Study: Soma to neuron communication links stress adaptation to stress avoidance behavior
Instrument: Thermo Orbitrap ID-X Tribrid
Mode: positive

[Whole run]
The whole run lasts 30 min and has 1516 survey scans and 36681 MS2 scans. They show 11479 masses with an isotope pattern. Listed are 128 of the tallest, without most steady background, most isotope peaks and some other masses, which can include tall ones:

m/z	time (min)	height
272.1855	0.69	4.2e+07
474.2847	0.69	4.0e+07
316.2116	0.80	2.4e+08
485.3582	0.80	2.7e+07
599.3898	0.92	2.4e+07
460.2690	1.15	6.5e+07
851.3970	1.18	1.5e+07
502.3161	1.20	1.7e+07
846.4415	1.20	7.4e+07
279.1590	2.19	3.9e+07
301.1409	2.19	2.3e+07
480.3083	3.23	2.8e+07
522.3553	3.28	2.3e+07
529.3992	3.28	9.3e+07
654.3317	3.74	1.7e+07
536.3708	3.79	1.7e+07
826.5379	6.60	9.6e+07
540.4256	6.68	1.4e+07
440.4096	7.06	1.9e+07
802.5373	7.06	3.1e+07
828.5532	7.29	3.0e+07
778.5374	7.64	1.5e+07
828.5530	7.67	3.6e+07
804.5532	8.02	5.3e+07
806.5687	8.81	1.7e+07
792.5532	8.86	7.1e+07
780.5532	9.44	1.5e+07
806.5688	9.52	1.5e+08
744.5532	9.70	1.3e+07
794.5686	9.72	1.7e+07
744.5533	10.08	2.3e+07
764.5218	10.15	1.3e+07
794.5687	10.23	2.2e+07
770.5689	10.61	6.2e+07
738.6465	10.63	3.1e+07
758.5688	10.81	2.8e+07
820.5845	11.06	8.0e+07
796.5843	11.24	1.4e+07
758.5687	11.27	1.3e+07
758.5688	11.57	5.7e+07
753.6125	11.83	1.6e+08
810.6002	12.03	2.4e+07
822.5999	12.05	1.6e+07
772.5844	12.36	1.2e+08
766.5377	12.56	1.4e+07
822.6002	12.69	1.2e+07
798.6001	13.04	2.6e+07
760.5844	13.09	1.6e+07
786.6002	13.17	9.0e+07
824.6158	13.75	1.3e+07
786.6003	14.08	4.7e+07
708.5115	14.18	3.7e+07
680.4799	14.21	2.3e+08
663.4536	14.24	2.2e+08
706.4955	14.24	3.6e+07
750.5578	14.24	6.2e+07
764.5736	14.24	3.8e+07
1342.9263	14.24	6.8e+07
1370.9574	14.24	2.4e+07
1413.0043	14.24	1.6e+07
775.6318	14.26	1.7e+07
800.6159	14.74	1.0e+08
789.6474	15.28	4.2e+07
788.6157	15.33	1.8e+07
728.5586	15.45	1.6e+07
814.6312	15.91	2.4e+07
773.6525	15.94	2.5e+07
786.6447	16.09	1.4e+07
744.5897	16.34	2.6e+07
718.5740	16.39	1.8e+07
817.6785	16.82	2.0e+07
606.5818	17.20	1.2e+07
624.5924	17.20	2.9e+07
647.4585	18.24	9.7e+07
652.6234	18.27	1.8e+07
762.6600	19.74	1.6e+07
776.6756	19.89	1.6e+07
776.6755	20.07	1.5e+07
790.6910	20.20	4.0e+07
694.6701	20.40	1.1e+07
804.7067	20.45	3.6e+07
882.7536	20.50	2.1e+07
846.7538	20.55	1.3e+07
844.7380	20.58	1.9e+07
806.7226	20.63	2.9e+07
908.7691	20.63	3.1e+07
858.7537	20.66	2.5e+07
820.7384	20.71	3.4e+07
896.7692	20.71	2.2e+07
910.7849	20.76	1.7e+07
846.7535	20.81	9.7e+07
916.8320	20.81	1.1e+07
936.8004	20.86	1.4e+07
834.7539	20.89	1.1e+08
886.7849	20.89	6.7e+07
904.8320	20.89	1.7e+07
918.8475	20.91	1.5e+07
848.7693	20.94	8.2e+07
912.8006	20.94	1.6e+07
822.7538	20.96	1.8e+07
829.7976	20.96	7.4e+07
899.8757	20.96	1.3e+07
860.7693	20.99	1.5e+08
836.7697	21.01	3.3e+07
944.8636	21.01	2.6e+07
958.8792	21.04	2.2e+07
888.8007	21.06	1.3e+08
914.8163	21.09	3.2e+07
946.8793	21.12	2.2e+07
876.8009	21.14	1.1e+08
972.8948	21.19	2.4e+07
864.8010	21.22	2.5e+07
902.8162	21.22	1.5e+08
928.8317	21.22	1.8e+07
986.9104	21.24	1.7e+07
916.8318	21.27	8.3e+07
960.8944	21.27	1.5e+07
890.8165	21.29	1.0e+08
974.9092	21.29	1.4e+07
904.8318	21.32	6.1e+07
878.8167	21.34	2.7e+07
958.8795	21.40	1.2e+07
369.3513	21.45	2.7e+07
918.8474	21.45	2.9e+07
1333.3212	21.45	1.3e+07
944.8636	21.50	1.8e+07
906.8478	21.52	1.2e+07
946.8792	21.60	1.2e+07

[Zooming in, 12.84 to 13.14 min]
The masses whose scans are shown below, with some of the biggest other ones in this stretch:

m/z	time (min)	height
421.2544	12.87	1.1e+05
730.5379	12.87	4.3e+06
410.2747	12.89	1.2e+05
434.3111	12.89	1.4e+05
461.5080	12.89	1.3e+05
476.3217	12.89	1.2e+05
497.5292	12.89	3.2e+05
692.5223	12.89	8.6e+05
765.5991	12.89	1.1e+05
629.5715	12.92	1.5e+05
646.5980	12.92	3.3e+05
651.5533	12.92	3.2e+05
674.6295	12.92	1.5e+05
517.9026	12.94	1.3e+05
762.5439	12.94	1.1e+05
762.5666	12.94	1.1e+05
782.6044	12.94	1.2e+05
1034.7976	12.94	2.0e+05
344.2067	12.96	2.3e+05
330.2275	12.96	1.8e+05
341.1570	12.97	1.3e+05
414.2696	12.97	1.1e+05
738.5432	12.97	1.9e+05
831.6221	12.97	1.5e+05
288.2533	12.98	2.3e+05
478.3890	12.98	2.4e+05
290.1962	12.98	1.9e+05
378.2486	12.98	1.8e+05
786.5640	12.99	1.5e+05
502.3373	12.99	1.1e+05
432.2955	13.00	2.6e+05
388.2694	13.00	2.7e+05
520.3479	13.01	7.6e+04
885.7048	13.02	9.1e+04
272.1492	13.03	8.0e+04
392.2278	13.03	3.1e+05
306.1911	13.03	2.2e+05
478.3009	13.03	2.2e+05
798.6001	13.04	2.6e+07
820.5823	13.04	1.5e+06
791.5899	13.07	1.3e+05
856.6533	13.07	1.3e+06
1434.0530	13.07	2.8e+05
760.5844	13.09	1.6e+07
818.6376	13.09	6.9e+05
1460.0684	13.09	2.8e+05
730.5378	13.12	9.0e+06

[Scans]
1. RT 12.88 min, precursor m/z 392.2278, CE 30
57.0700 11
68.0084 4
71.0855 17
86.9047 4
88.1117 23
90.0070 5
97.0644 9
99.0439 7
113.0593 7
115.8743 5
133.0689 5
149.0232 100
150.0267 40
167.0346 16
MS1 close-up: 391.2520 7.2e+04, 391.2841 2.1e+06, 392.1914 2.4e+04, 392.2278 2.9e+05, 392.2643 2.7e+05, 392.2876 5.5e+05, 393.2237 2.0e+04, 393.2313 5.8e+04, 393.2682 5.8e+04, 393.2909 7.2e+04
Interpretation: Ion formula probably C18H34NO8+. The call may need more than this one scan. (p = 0.73) The spectrum may be mixed.
Annotated peaks: 57.0700 C4H9+; 71.0855 C5H11+; 97.0644 C6H9O+; 99.0439 C5H7O2+; 113.0593 C6H9O2+; 149.0232 C8H5O3+

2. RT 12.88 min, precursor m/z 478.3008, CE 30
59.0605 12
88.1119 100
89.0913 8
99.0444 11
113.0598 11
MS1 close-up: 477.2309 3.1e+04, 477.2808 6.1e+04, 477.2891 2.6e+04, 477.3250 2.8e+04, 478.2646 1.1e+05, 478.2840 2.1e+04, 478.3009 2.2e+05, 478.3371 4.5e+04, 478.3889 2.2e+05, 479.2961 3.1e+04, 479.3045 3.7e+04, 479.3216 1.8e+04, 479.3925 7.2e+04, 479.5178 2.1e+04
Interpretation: Low-mass fragments fit 113.0598 C6H9O2+, 88.1119 C5H14N+, 59.0605 C2H7N2+. Formula: undetermined. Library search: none. The spectrum may be mixed.

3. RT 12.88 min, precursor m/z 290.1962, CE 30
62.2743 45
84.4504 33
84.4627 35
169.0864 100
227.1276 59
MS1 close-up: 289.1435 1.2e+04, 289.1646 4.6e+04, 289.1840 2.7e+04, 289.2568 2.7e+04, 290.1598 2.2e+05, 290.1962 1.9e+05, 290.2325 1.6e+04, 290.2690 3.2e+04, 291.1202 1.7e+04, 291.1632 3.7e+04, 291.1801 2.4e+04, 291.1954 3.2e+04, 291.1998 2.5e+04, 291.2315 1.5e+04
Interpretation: Ion formula probably C14H28NO5+. This scan alone may not settle the call. Much of the strong signal is not assigned to this ion. The spectrum may be mixed.

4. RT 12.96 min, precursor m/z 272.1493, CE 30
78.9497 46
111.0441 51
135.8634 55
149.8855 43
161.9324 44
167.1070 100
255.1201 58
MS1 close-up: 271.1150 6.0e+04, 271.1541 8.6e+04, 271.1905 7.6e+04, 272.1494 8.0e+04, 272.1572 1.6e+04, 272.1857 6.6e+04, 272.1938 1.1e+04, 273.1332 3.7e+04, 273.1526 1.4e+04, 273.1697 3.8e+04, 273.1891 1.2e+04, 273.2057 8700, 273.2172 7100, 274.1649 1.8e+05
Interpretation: Ion formula probably C13H22NO5+. This scan alone may not settle the call. The spectrum may be mixed.

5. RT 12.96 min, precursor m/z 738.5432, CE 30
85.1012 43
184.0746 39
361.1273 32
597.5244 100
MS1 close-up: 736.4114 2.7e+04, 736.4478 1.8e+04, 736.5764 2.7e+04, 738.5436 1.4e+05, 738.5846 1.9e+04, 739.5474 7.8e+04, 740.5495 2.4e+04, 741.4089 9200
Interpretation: Ion formula probably C42H77NO7P+. (p = 0.71).
Annotated peaks: 85.1012 C6H13+; 184.0746 C12H10NO+; 597.5244 C40H69O3+ loss of C2H8NO4P

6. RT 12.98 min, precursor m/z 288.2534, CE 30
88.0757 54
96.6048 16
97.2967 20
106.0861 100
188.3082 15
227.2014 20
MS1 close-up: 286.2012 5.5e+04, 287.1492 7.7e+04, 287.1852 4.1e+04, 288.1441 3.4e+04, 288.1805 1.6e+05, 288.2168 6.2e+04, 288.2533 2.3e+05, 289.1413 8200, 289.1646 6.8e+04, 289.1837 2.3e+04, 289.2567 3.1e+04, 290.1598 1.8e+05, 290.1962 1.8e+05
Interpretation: Lauryl diethanolamide, CCCCCCCCCCCC(=O)N(CCO)CCO or a close isomer (C16H33NO3, [M+H]+). (p = 0.99) Likely class: Fatty Acyls. The spectrum may be mixed.
Annotated peaks: 88.0757 C4H10NO+; 106.0861 C4H12NO2+ loss of C12H22O
Ranked candidates for C16H33NO3 [M+H]+: Lauryl diethanolamide, CCCCCCCCCCCC(=O)N(CCO)CCO (16%); something else (84%)

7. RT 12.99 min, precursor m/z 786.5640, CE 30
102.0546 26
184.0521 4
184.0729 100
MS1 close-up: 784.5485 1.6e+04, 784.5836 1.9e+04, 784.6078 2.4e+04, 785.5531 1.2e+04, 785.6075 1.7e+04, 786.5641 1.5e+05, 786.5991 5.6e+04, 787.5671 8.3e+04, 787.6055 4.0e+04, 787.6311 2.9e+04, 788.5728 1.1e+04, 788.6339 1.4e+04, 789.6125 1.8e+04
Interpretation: Ion formula probably C43H81NO9P+.
Annotated peaks: 102.0546 C4H8NO2+; 184.0729 C5H15NO4P+

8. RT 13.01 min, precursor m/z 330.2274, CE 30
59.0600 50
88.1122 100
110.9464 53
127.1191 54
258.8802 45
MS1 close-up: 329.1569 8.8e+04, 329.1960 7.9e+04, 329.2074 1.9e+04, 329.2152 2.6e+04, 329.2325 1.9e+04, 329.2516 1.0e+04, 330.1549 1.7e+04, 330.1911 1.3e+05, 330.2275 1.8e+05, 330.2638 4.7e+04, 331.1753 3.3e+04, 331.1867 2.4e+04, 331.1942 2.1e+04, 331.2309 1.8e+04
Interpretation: Ion formula probably C17H32NO5+. Much of the strong signal is not assigned to this ion. The spectrum may be mixed.

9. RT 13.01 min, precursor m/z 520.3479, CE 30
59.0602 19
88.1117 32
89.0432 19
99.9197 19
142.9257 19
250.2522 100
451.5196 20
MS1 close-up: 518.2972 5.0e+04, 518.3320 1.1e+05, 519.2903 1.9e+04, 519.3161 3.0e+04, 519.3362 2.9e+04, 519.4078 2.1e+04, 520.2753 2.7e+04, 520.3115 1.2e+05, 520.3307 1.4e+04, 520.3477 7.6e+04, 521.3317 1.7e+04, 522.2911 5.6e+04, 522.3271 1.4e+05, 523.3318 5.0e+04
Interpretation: Low-mass fragments fit 88.1117 C5H14N+, 59.0602 C2H7N2+. Formula: undetermined. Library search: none. The spectrum may be mixed.

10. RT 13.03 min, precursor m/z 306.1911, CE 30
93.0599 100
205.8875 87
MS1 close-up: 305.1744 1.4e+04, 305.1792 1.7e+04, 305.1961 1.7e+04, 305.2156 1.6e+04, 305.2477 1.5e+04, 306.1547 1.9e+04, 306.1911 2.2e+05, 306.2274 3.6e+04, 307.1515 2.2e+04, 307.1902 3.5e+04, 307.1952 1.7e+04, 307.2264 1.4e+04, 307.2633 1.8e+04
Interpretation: Ion formula probably C14H28NO6+. Another ion of the same compound would help confirm this. Much of the strong signal is not assigned to this ion.

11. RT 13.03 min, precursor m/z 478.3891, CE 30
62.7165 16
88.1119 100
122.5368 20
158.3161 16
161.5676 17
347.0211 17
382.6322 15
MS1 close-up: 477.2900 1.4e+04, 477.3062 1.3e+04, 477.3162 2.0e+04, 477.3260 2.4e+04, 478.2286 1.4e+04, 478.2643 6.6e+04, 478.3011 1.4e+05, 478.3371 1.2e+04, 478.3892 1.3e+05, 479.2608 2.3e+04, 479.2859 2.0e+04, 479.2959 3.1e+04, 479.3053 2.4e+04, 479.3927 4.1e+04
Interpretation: Ion formula probably C29H52NO4+. This scan alone may not settle the call. Much of the strong signal is not assigned to this ion. The spectrum may be mixed.

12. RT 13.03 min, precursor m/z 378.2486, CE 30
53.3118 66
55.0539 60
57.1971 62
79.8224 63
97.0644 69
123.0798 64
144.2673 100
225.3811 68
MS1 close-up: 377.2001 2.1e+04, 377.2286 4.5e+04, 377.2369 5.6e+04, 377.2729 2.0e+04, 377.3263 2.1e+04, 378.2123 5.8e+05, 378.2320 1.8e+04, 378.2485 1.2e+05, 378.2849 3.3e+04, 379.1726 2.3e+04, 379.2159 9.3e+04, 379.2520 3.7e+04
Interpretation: Ion formula probably C18H36NO7+. Much of the strong signal is not assigned to this ion. The spectrum may be mixed.

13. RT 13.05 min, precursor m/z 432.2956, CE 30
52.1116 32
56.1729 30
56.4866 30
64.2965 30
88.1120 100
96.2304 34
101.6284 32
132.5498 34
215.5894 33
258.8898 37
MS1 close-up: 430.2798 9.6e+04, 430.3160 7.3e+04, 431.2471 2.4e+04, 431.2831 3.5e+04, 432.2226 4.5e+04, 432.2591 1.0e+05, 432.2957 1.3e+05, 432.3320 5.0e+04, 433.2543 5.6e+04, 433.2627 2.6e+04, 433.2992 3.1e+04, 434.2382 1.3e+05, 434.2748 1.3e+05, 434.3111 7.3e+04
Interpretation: Ion formula probably C22H42NO7+. This scan alone may not settle the call. Much of the strong signal is not assigned to this ion. The spectrum may be mixed.

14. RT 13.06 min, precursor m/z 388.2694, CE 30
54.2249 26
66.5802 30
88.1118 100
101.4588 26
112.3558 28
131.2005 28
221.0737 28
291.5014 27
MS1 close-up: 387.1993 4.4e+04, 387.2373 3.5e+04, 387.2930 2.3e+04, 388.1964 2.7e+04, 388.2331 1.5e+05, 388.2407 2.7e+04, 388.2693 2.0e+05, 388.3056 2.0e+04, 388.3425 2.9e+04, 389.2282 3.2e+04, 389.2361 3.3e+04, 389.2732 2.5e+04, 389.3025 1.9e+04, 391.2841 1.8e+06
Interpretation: Ion formula probably C20H38NO6+. Another ion of the same compound would help confirm this. Much of the strong signal is not assigned to this ion. The spectrum may be mixed.

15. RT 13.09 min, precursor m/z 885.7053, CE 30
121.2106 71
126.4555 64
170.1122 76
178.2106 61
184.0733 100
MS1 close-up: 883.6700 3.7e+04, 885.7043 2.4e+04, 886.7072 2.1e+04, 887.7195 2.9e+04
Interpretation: Tentatively the lipid PC 42:3 (C50H94NO8P, [M+NH4]+). Much of the strong signal is not assigned to this ion.

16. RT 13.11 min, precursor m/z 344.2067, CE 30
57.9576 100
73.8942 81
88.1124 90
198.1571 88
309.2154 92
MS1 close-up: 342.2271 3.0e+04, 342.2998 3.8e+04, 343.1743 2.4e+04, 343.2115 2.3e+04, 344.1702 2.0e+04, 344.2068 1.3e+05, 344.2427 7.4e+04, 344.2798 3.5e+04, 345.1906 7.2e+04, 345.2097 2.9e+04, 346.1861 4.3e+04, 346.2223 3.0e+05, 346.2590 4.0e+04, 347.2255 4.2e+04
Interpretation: Ion formula probably C17H30NO6+. Another ion of the same compound would help confirm this. Much of the strong signal is not assigned to this ion. The spectrum may be mixed.

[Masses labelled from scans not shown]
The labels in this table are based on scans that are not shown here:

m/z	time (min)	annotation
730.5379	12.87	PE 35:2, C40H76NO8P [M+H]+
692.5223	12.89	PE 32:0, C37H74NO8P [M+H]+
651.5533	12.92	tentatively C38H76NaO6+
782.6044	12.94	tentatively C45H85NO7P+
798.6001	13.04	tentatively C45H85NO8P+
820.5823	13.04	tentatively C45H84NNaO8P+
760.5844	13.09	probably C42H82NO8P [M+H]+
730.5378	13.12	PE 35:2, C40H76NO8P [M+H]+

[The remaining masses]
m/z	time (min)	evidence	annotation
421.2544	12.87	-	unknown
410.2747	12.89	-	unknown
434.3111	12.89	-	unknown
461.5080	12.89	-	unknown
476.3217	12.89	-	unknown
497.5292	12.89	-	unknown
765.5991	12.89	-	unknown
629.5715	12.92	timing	probably [M+H]+ of the molecule that gives 651.5533 (tentatively C38H76O6)
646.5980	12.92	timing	probably [M+NH4]+ of the molecule that gives 651.5533 (tentatively C38H76O6)
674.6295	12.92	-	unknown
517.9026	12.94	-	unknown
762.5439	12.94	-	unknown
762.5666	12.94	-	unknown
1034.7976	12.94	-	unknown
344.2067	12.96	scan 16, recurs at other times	tentatively C17H30NO6+ (the spectrum may be mixed) (perhaps background, or a peak's tail)
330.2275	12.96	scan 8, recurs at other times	tentatively C17H32NO5+ (the spectrum may be mixed) (perhaps background, or a peak's tail)
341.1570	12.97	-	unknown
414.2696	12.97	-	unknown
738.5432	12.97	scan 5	tentatively C42H77NO7P+
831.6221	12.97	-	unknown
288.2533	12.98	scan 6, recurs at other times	Lauryl diethanolamide or an isomer, C16H33NO3 [M+H]+ (the spectrum may be mixed), usually a lab contaminant (perhaps background, or a peak's tail)
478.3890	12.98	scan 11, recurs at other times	tentatively C29H52NO4+ (the spectrum may be mixed) (perhaps background, or a peak's tail)
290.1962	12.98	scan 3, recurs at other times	tentatively C14H28NO5+ (the spectrum may be mixed) (perhaps background, or a peak's tail)
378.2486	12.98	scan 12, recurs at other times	tentatively C18H36NO7+ (the spectrum may be mixed) (perhaps background, or a peak's tail)
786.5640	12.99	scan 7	tentatively C43H81NO9P+
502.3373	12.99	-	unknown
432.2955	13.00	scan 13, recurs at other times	tentatively C22H42NO7+ (the spectrum may be mixed) (perhaps background, or a peak's tail)
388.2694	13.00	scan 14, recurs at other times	tentatively C20H38NO6+ (the spectrum may be mixed) (perhaps background, or a peak's tail)
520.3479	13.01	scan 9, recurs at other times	unknown (perhaps background, or a peak's tail)
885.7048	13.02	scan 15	tentatively PC 42:3, C50H94NO8P [M+NH4]+ (the spectrum may be mixed)
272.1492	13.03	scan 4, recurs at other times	tentatively C13H22NO5+ (the spectrum may be mixed) (perhaps background, or a peak's tail)
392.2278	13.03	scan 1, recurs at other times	tentatively C18H34NO8+ (the spectrum may be mixed) (perhaps background, or a peak's tail)
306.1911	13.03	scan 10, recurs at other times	tentatively C14H28NO6+ (the spectrum may be mixed) (perhaps background, or a peak's tail)
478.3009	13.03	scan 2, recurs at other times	unknown (perhaps background, or a peak's tail)
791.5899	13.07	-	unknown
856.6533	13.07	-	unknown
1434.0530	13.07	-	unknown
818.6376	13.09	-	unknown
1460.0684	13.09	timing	probably [2M+H]+ of the molecule that gives 730.5378 (PE 35:2)

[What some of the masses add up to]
- At 12.92 min, 3 masses probably come from one molecule, C38H76O6: 651.5533 [M+Na]+, 629.5715 [M+H]+ and 646.5980 [M+NH4]+.
- At 13.12 min, 2 masses probably come from one molecule, PE 35:2 (C40H76NO8P): 730.5378 [M+H]+ and 1460.0684 [2M+H]+.